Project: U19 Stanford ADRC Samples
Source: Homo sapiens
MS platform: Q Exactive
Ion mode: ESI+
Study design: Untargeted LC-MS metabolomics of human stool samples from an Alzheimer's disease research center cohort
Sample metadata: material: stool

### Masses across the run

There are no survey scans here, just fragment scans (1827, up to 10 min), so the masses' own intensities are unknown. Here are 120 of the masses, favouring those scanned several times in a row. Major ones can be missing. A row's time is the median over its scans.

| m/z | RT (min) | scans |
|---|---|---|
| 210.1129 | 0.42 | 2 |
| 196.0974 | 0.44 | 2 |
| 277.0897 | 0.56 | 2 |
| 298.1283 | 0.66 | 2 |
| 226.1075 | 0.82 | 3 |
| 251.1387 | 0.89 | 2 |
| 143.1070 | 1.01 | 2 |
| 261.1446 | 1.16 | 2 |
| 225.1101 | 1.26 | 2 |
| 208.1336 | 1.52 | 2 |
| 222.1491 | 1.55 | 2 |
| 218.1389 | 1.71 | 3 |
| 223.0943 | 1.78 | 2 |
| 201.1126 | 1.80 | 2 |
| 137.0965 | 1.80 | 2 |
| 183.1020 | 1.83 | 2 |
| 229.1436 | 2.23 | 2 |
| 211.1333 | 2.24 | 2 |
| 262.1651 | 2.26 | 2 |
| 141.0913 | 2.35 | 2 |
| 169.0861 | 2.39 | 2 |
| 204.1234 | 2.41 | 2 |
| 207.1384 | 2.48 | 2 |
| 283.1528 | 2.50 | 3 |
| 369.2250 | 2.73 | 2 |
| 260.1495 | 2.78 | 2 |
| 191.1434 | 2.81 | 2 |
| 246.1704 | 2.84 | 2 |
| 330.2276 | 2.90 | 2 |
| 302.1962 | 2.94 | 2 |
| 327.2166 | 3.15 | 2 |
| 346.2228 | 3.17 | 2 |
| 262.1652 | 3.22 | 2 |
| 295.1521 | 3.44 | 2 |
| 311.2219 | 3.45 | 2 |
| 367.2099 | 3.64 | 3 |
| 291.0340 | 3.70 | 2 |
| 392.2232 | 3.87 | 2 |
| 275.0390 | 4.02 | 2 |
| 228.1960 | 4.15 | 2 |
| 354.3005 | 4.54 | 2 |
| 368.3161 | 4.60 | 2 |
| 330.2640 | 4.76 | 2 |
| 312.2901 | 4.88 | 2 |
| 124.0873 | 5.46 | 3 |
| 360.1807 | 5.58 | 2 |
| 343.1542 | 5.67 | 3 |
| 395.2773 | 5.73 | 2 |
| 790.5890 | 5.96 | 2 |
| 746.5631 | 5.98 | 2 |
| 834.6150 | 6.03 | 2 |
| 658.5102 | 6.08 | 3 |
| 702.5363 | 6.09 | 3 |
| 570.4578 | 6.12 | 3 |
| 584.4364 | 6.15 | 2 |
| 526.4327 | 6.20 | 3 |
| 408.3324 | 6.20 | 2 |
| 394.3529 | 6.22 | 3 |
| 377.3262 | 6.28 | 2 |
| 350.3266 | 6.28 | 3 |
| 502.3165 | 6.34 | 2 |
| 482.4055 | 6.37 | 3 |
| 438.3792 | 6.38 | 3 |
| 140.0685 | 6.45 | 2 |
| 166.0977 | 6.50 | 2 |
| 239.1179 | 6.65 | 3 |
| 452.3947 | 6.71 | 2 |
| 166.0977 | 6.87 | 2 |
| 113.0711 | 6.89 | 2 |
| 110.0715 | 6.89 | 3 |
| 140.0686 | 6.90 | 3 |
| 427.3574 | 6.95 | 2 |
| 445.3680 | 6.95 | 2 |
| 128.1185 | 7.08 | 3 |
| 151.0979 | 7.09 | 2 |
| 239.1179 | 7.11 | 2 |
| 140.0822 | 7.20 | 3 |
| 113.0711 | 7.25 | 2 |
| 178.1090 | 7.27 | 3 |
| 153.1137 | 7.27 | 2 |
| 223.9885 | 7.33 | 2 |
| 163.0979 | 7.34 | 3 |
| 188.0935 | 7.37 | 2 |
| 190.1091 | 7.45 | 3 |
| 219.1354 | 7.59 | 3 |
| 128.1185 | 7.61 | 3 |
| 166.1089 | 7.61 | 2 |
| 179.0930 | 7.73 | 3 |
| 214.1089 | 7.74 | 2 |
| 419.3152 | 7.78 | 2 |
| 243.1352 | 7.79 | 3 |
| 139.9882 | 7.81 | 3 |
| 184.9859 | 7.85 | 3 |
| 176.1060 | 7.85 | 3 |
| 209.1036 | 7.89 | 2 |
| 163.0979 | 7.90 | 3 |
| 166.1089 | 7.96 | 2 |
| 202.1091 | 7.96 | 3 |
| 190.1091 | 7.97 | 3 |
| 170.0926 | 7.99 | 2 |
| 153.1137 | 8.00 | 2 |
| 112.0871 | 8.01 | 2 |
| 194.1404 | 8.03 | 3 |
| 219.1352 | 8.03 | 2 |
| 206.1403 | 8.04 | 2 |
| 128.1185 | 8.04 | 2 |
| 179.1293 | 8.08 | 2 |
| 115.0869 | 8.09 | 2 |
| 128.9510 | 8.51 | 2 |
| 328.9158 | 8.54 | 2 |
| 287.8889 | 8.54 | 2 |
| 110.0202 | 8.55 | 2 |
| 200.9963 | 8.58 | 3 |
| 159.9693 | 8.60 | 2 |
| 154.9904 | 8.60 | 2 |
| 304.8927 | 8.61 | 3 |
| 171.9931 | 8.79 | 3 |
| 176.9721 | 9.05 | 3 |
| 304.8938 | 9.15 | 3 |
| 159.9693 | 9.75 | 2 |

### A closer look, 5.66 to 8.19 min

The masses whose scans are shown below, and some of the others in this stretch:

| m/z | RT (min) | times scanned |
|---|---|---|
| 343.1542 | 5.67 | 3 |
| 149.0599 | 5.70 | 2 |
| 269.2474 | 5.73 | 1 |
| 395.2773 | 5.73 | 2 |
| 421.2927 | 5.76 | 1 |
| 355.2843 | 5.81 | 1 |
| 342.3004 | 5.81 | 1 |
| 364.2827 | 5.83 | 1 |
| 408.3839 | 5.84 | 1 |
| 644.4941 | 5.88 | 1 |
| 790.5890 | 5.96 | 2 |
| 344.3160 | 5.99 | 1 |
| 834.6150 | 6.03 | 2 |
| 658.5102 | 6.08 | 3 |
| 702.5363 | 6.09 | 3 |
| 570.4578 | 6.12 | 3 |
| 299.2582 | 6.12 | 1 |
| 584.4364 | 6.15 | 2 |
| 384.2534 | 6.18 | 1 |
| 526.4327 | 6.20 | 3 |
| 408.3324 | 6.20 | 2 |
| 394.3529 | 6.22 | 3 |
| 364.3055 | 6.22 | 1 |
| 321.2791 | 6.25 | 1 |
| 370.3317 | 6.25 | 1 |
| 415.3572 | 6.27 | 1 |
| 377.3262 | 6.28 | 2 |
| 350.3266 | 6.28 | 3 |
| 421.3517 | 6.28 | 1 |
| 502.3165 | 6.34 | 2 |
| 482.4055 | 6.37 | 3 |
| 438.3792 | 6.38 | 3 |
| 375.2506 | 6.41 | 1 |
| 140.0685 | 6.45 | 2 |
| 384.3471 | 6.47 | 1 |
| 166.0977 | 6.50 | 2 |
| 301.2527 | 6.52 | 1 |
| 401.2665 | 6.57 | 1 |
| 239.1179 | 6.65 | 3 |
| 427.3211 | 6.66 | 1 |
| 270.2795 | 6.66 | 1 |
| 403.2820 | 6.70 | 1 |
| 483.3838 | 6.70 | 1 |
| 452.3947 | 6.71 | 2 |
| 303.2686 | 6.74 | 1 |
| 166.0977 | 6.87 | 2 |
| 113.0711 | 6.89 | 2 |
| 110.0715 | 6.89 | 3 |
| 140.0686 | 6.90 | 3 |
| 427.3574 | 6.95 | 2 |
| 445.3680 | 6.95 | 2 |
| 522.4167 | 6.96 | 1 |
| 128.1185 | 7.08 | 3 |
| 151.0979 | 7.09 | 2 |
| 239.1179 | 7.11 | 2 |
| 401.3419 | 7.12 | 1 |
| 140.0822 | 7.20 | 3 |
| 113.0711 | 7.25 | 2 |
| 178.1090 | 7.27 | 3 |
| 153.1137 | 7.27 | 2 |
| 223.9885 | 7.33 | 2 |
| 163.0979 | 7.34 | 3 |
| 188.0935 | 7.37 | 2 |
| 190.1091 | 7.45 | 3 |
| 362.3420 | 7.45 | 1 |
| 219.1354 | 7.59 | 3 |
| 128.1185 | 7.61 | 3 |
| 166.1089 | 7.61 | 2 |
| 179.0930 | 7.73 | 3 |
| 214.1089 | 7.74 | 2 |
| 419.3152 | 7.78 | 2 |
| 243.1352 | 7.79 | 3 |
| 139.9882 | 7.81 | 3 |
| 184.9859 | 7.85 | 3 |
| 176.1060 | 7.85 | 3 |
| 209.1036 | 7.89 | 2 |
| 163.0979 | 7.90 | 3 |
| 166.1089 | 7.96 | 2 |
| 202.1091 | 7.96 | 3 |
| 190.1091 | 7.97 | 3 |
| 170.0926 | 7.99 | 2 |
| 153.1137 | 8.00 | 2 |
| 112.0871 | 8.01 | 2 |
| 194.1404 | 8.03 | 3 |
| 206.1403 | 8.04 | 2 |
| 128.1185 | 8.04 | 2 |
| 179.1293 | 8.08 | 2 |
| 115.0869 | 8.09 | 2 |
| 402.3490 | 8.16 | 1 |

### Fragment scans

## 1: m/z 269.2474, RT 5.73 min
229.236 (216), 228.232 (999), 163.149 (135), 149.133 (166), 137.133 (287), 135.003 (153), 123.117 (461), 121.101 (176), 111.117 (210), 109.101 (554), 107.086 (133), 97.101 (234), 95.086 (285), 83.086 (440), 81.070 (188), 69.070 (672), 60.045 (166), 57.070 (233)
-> Ion formula C17H33O2+; adduct and structure open.
Peaks: 57.070: C4H9+; 69.070: C5H9+; 81.070: C6H9+; 83.086: C6H11+; 95.086: C7H11+; 97.101: C7H13+; 107.086: C8H11+; 109.101: C8H13+; 111.117: C8H15+; 121.101: C9H13+; 123.117: C9H15+; 137.133: C10H17+

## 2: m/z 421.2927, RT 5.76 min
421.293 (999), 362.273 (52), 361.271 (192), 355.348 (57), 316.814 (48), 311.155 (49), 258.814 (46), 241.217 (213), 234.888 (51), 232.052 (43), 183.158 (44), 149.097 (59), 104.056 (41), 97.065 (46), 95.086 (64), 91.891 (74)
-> Ion C23H42NaO5+, likely [M+Na]+ of C23H42O5; structure open. This scan alone may not settle the call.
Peaks: 95.086: C7H11+; 97.065: C6H9O+; 149.097: C10H13O+; 241.217: C15H29O2+; 361.271: C21H38NaO3+; 421.293: C23H42NaO5+ (precursor)

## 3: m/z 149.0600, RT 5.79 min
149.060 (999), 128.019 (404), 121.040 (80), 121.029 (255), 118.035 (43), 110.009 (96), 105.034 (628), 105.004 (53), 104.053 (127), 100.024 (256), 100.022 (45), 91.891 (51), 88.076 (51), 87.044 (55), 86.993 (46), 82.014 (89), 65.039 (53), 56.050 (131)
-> Ion C9H9O2+, likely [M+H]+ of C9H8O2; structure open.

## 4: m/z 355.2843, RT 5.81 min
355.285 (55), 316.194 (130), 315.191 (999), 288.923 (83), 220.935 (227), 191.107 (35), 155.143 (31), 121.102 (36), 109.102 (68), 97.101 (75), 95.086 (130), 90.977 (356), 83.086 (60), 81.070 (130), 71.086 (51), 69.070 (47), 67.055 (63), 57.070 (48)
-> Best ion formula, uncertain: C21H39O4+. Much of the strong signal is not assigned to this ion.

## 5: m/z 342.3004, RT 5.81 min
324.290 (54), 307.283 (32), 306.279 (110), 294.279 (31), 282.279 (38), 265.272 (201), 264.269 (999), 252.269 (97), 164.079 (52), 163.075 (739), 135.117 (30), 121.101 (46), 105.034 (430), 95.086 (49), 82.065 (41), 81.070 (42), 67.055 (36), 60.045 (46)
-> Likely the lipid Cer 20:1;O2 (C20H39NO3, [M+H]+).
Peaks: 60.045: C2H6NO+; 81.070: C6H9+; 82.065: C5H8N+; 95.086: C7H11+; 105.034: C7H5O+; 121.101: C9H13+; 252.269: C17H34N+; 264.269: C18H34N+; 306.279: C20H36NO+; 324.290: C20H38NO2+

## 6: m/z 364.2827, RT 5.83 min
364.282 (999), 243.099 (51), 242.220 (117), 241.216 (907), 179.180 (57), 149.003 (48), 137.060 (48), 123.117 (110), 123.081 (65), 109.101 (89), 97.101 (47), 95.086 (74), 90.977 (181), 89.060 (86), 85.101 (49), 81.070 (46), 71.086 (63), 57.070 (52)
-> Comes out with scan 5, and the two masses fit one molecule, C20H39NO3, as [M+H]+ there and [M+Na]+ here. A weak lead: Cer 20:1;O2, C20H39NO3, [M+Na]+. This ion alone may not settle the call.
Peaks: 57.070: C4H9+; 71.086: C5H11+; 81.070: C6H9+; 85.101: C6H13+; 95.086: C7H11+; 97.101: C7H13+; 109.101: C8H13+; 123.081: C8H11O+; 123.117: C9H15+; 137.060: C8H9O2+; 179.180: C13H23+; 241.216: C15H29O2+; 364.282: C20H39NNaO3+ (precursor)

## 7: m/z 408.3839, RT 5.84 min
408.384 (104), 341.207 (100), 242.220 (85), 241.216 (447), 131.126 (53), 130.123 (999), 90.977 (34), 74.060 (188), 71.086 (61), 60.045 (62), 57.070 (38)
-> Best ion formula, uncertain: C26H50NO2+.
Peaks: 60.045: C2H6NO+; 71.086: C5H11+; 74.060: C3H8NO+; 130.123: C7H16NO+; 241.216: C15H29O2+; 408.384: C26H50NO2+ (precursor)

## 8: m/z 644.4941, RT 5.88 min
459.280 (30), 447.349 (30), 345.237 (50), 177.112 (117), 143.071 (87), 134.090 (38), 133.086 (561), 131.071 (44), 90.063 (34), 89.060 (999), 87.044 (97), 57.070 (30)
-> Ion C32H70NO11+, likely [M+NH4]+ of C32H66O11; structure open.
Possible structures for C32H66O11 [M+NH4]+ (probability): CCCCCCCCCCCCOCCOCCOCCOCCOCCOCCOCCOCCOCCOCCO, p=0.37; CC(C)CC(C)CC(CC(C)C)OCCOCCOCCOCCOCCOCCOCCOCCOCCOCCO, p=0.06; CCCCCCCCCCC(C)OCCOCCOCCOCCOCCOCCOCCOCCOCCOCCO (in silico), p=0.04; other, p=0.53
Peaks: 87.044: C4H7O2+; 89.060: C4H9O2+; 131.071: C6H11O3+; 133.086: C6H13O3+; 143.071: C7H11O3+; 177.112: C8H17O4+

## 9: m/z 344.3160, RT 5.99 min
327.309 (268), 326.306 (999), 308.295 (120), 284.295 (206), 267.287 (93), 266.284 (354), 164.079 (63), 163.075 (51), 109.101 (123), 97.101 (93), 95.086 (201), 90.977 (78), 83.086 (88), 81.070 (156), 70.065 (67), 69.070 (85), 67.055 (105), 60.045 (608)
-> [M+H]+ of Cer 20:0;O2, C20H41NO3.
Peaks: 60.045: C2H6NO+; 67.055: C5H7+; 69.070: C5H9+; 70.065: C4H8N+; 81.070: C6H9+; 83.086: C6H11+; 95.086: C7H11+; 97.101: C7H13+; 109.101: C8H13+; 266.284: C18H36N+; 284.295: C18H38NO+; 308.295: C20H38NO+; 326.306: C20H40NO2+

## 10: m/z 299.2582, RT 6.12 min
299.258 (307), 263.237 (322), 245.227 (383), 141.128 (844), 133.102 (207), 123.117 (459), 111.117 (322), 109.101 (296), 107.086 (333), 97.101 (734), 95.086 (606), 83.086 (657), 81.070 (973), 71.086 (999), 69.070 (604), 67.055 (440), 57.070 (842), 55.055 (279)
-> Ion formula C18H35O3+; adduct and structure open.
Peaks: 55.055: C4H7+; 57.070: C4H9+; 67.055: C5H7+; 69.070: C5H9+; 71.086: C5H11+; 81.070: C6H9+; 83.086: C6H11+; 95.086: C7H11+; 97.101: C7H13+; 107.086: C8H11+; 109.101: C8H13+; 111.117: C8H15+; 123.117: C9H15+; 133.102: C10H13+; 141.128: C9H17O+; 245.227: C18H29+; 263.237: C18H31O+; 299.258: C18H35O3+ (precursor)

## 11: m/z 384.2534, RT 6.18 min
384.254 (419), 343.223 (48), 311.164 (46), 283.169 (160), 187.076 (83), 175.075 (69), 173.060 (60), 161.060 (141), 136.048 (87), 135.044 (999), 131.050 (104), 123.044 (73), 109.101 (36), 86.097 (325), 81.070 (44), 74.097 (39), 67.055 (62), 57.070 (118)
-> [M+H]+ of guineensine (C24H33NO3); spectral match. CC(C)CNC(=O)C=CC=CCCCCCCC=Cc1ccc2c(c1)OCO2 Chain, branch and double-bond positions are not determined.
Peaks: 57.070: C4H9+; 67.055: C5H7+; 74.097: C4H12N+; 81.070: C6H9+; 86.097: C5H12N+; 109.101: C8H13+; 123.044: C7H7O2+; 131.050: C9H7O+; 135.044: C8H7O2+; 161.060: C10H9O2+; 173.060: C11H9O2+; 175.075: C11H11O2+; 187.076: C12H11O2+; 283.169: C19H23O2+; 311.164: C20H23O3+; 384.254: C24H34NO3+ (precursor)

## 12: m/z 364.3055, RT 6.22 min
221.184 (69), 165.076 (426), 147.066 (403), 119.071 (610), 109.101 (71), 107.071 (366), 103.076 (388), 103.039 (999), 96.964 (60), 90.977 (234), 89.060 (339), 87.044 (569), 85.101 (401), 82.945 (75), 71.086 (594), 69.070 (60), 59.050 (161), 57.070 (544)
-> Ion C19H42NO5+, likely [M+NH4]+ of C19H38O5; structure open.
Possible structures for C19H38O5 [M+NH4]+ (probability): 2-[2-(2-tridecoxyethoxy)ethoxy]acetic acid, CCCCCCCCCCCCCOCCOCCOCC(=O)O, p=0.36; other, p=0.64
Peaks: 57.070: C4H9+; 59.050: C3H7O+; 69.070: C5H9+; 71.086: C5H11+; 85.101: C6H13+; 87.044: C4H7O2+; 103.039: C4H7O3+; 103.076: C5H11O2+; 107.071: C4H11O3+; 109.101: C8H13+; 119.071: C5H11O3+; 147.066: C6H11O4+; 165.076: C6H13O5+

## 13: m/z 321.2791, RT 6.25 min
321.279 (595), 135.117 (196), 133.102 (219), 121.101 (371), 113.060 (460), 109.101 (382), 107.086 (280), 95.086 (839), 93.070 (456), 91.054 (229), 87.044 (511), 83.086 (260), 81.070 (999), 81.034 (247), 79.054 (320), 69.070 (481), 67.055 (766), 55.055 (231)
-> Ion formula C21H37O2+; adduct and structure open.
Peaks: 55.055: C4H7+; 67.055: C5H7+; 69.070: C5H9+; 79.054: C6H7+; 81.034: C5H5O+; 81.070: C6H9+; 83.086: C6H11+; 87.044: C4H7O2+; 91.054: C7H7+; 93.070: C7H9+; 95.086: C7H11+; 107.086: C8H11+; 109.101: C8H13+; 113.060: C6H9O2+; 121.101: C9H13+; 133.102: C10H13+; 135.117: C10H15+; 321.279: C21H37O2+ (precursor)

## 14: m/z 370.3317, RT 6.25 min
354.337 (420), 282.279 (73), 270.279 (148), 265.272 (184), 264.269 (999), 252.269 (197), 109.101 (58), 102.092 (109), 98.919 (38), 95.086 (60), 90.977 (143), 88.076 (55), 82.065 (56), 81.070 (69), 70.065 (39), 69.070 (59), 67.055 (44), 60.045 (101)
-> A weak lead: Cer 22:1;O2, C22H43NO3, [M+H]+.
Peaks: 60.045: C2H6NO+; 67.055: C5H7+; 69.070: C5H9+; 81.070: C6H9+; 82.065: C5H8N+; 88.076: C4H10NO+; 95.086: C7H11+; 102.092: C5H12NO+; 109.101: C8H13+; 252.269: C17H34N+; 264.269: C18H34N+; 270.279: C17H36NO+; 282.279: C18H36NO+

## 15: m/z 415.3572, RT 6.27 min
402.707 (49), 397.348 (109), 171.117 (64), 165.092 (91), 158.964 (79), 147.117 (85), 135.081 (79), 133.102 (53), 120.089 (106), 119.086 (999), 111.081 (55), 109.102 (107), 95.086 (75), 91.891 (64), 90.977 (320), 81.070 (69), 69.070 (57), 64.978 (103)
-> Ion formula C28H47O2+; adduct and structure open.
Possible structures for C28H46O2 [M+H]+ (probability): CC(=CCC1=CC(=O)C(C)=C(C)C1=O)CCCC(C)CCCC(C)CCCC(C)C, p=0.19; CC(=CCC1=C(C)C(=O)C(C)=CC1=O)CCCC(C)CCCC(C)CCCC(C)C, p=0.04; 24-methylenecholest-4-ene-3beta,6beta-diol, C=C(CCC(C)C1CCC2C3CC(O)C4=CC(O)CCC4(C)C3CCC12C)C(C)C, p=0.04; other, p=0.73
Peaks: 69.070: C5H9+; 81.070: C6H9+; 95.086: C7H11+; 109.102: C8H13+; 111.081: C7H11O+; 119.086: C9H11+; 133.102: C10H13+; 135.081: C9H11O+; 147.117: C11H15+; 165.092: C10H13O2+; 171.117: C13H15+; 397.348: C28H45O+

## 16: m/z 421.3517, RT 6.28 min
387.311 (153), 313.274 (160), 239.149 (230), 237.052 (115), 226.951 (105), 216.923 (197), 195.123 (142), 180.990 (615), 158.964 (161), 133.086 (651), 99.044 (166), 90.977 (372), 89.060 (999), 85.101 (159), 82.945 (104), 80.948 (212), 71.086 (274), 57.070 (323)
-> Ion C23H49O6+, likely [M+H]+ of C23H48O6; structure open.
Peaks: 57.070: C4H9+; 71.086: C5H11+; 85.101: C6H13+; 99.044: C5H7O2+; 195.123: C8H19O5+; 239.149: C10H23O6+; 387.311: C22H43O5+

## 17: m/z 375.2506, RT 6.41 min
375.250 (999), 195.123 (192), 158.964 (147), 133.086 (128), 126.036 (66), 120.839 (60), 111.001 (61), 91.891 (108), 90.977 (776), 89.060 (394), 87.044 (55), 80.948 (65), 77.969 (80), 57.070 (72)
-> Best ion formula, uncertain: C21H36NaO4+. This ion alone may not settle the call.

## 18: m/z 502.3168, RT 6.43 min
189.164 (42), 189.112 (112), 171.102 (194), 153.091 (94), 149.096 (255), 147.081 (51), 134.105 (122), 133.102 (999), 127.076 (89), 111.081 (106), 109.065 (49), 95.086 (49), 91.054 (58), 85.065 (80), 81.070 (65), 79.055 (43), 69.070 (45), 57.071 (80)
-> Ion formula C29H44NO6+; adduct and structure open.
Peaks: 57.071: C4H9+; 69.070: C5H9+; 79.055: C6H7+; 81.070: C6H9+; 85.065: C5H9O+; 91.054: C7H7+; 95.086: C7H11+; 109.065: C7H9O+; 111.081: C7H11O+; 127.076: C7H11O2+; 133.102: C10H13+; 147.081: C10H11O+; 149.096: C10H13O+; 153.091: C9H13O2+; 171.102: C9H15O3+; 189.112: C9H17O4+; 189.164: C14H21+

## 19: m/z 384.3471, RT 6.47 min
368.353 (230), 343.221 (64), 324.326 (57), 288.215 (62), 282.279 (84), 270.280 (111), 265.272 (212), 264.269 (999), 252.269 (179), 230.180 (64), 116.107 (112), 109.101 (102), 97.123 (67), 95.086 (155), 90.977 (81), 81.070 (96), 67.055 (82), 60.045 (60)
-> [M+H]+ of Cer 23:1;O2, C23H45NO3.
Peaks: 60.045: C2H6NO+; 67.055: C5H7+; 81.070: C6H9+; 95.086: C7H11+; 109.101: C8H13+; 116.107: C6H14NO+; 252.269: C17H34N+; 264.269: C18H34N+; 270.280: C17H36NO+; 282.279: C18H36NO+; 324.326: C21H42NO+

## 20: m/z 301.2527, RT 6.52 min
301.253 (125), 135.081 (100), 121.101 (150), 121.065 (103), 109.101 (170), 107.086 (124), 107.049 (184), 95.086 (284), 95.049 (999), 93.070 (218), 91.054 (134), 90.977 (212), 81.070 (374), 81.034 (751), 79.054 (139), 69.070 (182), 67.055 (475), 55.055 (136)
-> Ion formula C21H33O+; adduct and structure open.
Possible structures (probability): 2-[(1E,8Z,11Z)-heptadeca-1,8,11-trienyl]furan, CCCCCC=CCC=CCCCCCC=Cc1ccco1 as [M+H]+, p=0.44; 1,4-Epoxy-16-hydroxyheneicos-1,3,12,14-tetraene, CCCCCC(O)C=CC=CCCCCCCCc1ccco1 as [M+H-H2O]+, p=0.09; other, p=0.47
Peaks: 55.055: C4H7+; 67.055: C5H7+; 69.070: C5H9+; 79.054: C6H7+; 81.034: C5H5O+; 81.070: C6H9+; 91.054: C7H7+; 93.070: C7H9+; 95.049: C6H7O+; 95.086: C7H11+; 107.049: C7H7O+; 107.086: C8H11+; 109.101: C8H13+; 121.065: C8H9O+; 121.101: C9H13+; 135.081: C9H11O+; 301.253: C21H33O+ (precursor)

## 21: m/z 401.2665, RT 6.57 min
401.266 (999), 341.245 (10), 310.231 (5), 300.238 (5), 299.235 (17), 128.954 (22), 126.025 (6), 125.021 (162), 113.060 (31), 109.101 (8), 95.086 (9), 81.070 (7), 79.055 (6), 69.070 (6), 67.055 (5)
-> Ion C23H38NaO4+, likely [M+Na]+ of C23H38O4; structure open.
Possible structures for C23H38O4 [M+Na]+ (probability): Persenone A, CCCCCC=CCC=CCCCCCC=CC(=O)CC(O)COC(C)=O, p=0.11; CCC=CC=CC=CCCCCCCCCC1(C)CC(C)(CC(=O)O)OO1, p=0.08; other, p=0.81
Peaks: 81.070: C6H9+; 95.086: C7H11+; 109.101: C8H13+; 113.060: C6H9O2+; 125.021: C4H6NaO3+; 299.235: C19H32NaO+; 341.245: C21H34NaO2+; 401.266: C23H38NaO4+ (precursor)

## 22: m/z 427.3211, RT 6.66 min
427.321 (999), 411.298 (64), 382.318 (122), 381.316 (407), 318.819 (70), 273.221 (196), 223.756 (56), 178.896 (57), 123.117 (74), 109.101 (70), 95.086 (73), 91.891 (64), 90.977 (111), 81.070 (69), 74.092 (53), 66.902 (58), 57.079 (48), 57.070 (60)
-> Ion formula C28H43O3+; adduct and structure open.
Peaks: 57.070: C4H9+; 81.070: C6H9+; 95.086: C7H11+; 109.101: C8H13+; 123.117: C9H15+; 273.221: C19H29O+; 381.316: C27H41O+; 427.321: C28H43O3+ (precursor)

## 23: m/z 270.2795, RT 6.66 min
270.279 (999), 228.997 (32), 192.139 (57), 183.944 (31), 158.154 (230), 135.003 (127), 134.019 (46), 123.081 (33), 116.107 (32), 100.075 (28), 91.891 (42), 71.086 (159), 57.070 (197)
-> Ion C17H36NO+, likely [M+H]+ of C17H35NO; structure open.
Possible structures for C17H35NO [M+H]+ (probability): N-octylnonanamide, CCCCCCCCNC(=O)CCCCCCCC, p=0.14; N,N-bis(2-ethylhexyl)formamide, CCCCC(CC)CN(C=O)CC(CC)CCCC, p=0.12; N,N-dioctylformamide, CCCCCCCCN(C=O)CCCCCCCC, p=0.04; 7-methyl-N-octyloctanamide, CCCCCCCCNC(=O)CCCCCC(C)C, p=0.04; other, p=0.66
Peaks: 57.070: C4H9+; 71.086: C5H11+; 100.075: C5H10NO+; 116.107: C6H14NO+; 158.154: C9H20NO+; 270.279: C17H36NO+ (precursor)

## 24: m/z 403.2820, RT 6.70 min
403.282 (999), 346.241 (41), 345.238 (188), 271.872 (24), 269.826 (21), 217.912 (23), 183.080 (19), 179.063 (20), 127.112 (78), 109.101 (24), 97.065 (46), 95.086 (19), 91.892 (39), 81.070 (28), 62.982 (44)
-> Fragments with one fitting formula: 127.112 C8H15O+, 109.101 C8H13+, 97.065 C6H9O+, 95.086 C7H11+, 81.070 C6H9+. Formula: undetermined. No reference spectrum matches.

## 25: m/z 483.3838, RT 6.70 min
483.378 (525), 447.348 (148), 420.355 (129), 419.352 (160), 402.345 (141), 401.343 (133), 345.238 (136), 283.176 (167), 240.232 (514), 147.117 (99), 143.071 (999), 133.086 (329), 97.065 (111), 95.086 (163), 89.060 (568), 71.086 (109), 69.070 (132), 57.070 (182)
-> Fragments with one fitting formula: 147.117 C11H15+, 143.071 C7H11O3+, 133.086 C6H13O3+, 97.065 C6H9O+, 95.086 C7H11+, 89.060 C4H9O2+, 71.086 C5H11+, 69.070 C5H9+, 57.070 C4H9+. Formula: undetermined. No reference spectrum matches.

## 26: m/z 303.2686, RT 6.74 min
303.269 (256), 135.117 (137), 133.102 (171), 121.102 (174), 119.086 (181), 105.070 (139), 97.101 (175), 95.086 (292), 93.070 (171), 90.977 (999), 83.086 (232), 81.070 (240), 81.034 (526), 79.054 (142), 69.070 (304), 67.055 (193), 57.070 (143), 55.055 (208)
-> Ion formula C21H35O+; adduct and structure open.
Possible structures for C21H34O [M+H]+ (probability): 2-[(8Z,11Z)-heptadeca-8,11-dienyl]furan, CCCCCC=CCC=CCCCCCCCc1ccco1, p=0.11; other, p=0.89
Peaks: 55.055: C4H7+; 57.070: C4H9+; 67.055: C5H7+; 69.070: C5H9+; 79.054: C6H7+; 81.034: C5H5O+; 81.070: C6H9+; 83.086: C6H11+; 93.070: C7H9+; 95.086: C7H11+; 97.101: C7H13+; 105.070: C8H9+; 119.086: C9H11+; 121.102: C9H13+; 133.102: C10H13+; 135.117: C10H15+; 303.269: C21H35O+ (precursor)

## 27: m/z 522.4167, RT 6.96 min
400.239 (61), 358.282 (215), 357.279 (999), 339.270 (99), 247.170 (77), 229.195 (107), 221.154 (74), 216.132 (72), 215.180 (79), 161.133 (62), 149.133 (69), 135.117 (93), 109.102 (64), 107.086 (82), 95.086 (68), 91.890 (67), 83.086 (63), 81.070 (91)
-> Fragments with one fitting formula: 161.133 C12H17+, 149.133 C11H17+, 135.117 C10H15+, 109.102 C8H13+, 107.086 C8H11+, 95.086 C7H11+, 83.086 C6H11+, 81.070 C6H9+. Formula: undetermined. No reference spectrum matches.

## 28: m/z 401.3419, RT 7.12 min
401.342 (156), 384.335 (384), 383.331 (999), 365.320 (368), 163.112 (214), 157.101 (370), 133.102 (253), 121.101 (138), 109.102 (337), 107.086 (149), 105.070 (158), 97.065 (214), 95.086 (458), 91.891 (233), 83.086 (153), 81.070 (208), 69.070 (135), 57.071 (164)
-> Tentatively CC(C)CCCC(C)C1CCC2C3C(O)CC4=CCC(=O)CC4(C)C3CCC12C or a related isomer (C27H44O2, [M+H]+).
Peaks: 57.071: C4H9+; 69.070: C5H9+; 81.070: C6H9+; 83.086: C6H11+; 95.086: C7H11+; 97.065: C6H9O+; 105.070: C8H9+; 107.086: C8H11+; 109.102: C8H13+; 121.101: C9H13+; 133.102: C10H13+; 157.101: C12H13+; 163.112: C11H15O+; 365.320: C27H41+; 383.331: C27H43O+; 401.342: C27H45O2+ (precursor)

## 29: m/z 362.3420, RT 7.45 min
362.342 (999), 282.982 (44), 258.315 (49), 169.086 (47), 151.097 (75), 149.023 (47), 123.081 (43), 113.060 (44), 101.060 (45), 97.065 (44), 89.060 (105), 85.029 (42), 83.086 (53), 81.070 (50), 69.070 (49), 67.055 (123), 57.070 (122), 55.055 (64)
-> Best ion formula, uncertain: C24H44NO+.

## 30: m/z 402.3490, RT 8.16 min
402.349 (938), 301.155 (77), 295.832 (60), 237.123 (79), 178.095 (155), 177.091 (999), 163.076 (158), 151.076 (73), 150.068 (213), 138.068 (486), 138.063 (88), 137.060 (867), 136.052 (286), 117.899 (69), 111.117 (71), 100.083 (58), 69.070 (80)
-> Fragments with one fitting formula: 151.076 C9H11O2+, 111.117 C8H15+, 69.070 C5H9+. Formula: undetermined. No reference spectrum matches.

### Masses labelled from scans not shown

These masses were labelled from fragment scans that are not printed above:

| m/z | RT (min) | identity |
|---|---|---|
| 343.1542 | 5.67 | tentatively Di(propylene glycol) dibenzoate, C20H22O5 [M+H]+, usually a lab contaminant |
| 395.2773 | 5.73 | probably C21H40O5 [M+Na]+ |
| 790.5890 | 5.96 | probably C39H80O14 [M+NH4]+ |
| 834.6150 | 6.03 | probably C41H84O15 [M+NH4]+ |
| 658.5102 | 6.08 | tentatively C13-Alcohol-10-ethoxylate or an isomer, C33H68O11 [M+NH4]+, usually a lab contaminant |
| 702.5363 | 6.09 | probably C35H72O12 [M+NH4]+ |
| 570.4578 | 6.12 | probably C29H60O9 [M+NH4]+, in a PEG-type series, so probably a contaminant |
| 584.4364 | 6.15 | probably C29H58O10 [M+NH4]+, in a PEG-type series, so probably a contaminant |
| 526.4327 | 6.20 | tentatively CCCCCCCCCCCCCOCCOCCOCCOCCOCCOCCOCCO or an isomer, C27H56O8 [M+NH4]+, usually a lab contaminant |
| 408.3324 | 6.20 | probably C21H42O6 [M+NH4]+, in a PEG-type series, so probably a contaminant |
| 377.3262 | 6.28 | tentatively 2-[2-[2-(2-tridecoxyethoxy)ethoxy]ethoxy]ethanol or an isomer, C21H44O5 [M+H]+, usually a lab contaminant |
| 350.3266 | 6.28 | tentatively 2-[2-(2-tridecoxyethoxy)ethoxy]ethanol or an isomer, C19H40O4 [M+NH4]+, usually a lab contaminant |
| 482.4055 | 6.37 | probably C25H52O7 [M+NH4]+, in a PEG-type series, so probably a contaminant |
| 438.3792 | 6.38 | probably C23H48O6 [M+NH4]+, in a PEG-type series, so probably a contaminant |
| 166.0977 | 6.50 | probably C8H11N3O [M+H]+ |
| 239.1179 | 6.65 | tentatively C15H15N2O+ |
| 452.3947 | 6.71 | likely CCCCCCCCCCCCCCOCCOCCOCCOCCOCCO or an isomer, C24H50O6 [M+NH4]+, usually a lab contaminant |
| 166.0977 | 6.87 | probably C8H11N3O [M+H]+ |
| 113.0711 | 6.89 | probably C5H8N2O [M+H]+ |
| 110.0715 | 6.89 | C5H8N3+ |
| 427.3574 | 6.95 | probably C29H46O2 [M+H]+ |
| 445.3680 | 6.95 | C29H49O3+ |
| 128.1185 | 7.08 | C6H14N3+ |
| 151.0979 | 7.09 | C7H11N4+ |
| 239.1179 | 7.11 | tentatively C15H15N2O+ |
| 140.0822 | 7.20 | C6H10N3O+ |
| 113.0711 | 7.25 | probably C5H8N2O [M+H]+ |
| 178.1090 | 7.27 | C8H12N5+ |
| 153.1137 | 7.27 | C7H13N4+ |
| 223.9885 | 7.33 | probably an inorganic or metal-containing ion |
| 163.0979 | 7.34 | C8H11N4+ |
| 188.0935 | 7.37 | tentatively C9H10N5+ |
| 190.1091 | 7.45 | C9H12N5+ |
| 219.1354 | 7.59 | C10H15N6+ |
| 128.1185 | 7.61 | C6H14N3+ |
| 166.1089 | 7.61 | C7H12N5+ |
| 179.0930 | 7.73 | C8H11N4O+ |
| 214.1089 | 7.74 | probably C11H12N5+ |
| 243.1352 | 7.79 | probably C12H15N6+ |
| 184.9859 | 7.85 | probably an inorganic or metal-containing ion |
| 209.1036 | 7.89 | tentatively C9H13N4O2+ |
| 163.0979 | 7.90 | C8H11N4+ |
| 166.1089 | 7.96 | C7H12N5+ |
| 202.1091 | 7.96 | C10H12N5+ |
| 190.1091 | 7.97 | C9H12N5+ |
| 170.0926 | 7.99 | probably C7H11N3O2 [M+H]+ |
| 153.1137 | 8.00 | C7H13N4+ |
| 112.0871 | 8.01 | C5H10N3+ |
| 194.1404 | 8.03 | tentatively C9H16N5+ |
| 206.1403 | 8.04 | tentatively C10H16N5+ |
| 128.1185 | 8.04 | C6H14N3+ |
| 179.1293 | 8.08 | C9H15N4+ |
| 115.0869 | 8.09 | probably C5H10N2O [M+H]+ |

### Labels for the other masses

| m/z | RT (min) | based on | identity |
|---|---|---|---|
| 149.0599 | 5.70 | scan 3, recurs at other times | probably C9H8O2 [M+H]+ (perhaps background, or a peak's tail) |
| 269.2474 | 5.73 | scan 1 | C17H33O2+ |
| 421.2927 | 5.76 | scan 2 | probably C23H42O5 [M+Na]+ |
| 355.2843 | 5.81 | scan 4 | tentatively C21H39O4+ (the spectrum may be mixed) |
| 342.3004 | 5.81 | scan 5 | likely Cer 20:1;O2, C20H39NO3 [M+H]+ |
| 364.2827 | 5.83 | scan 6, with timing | probably [M+Na]+ of the molecule that gives 342.3004 (likely Cer 20:1;O2) |
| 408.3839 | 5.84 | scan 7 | tentatively C26H50NO2+ |
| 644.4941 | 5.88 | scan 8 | probably C32H66O11 [M+NH4]+, in a PEG-type series, so probably a contaminant |
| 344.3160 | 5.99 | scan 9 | Cer 20:0;O2, C20H41NO3 [M+H]+ |
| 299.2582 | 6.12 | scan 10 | C18H35O3+ |
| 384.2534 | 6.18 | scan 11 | putatively guineensine or an isomer, C24H33NO3 [M+H]+ |
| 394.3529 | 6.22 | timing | probably [M+NH4]+ of the molecule that gives 377.3262 (C21H44O5), usually a lab contaminant |
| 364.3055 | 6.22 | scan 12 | probably C19H38O5 [M+NH4]+, in a PEG-type series, so probably a contaminant |
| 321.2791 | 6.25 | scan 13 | C21H37O2+ |
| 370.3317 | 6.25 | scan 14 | tentatively Cer 22:1;O2, C22H43NO3 [M+H]+ |
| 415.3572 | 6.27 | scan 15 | C28H47O2+ |
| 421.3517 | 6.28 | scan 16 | probably C23H48O6 [M+H]+ |
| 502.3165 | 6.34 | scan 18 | C29H44NO6+ |
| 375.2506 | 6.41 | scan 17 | tentatively C21H36NaO4+ |
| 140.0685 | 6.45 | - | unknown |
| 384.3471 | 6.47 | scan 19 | Cer 23:1;O2, C23H45NO3 [M+H]+ |
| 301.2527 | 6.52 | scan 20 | C21H33O+ |
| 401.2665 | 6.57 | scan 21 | probably C23H38O4 [M+Na]+ |
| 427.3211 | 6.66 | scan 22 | C28H43O3+ |
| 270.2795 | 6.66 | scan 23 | probably C17H35NO [M+H]+ |
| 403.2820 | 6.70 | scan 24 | unknown |
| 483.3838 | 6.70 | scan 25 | unknown |
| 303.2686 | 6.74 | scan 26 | C21H35O+ |
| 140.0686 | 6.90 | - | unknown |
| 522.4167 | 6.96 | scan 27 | unknown |
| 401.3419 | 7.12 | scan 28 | tentatively CC(C)CCCC(C)C1CCC2C3C(O)CC4=CCC(=O)CC4(C)C3CCC12C or an isomer, C27H44O2 [M+H]+ |
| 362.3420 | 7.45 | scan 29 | tentatively C24H44NO+ |
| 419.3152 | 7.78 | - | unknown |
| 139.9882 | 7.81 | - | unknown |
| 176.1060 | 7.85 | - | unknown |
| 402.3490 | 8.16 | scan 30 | unknown |

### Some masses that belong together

- At 5.81 min, 2 masses probably come from one molecule, likely Cer 20:1;O2 (C20H39NO3): 342.3004 [M+H]+ and 364.2827 [M+Na]+.
- At 6.28 min, 2 masses probably come from one molecule, tentatively 2-[2-[2-(2-tridecoxyethoxy)ethoxy]ethoxy]ethanol or an isomer (C21H44O5), usually a lab contaminant: 377.3262 [M+H]+ and 394.3529 [M+NH4]+.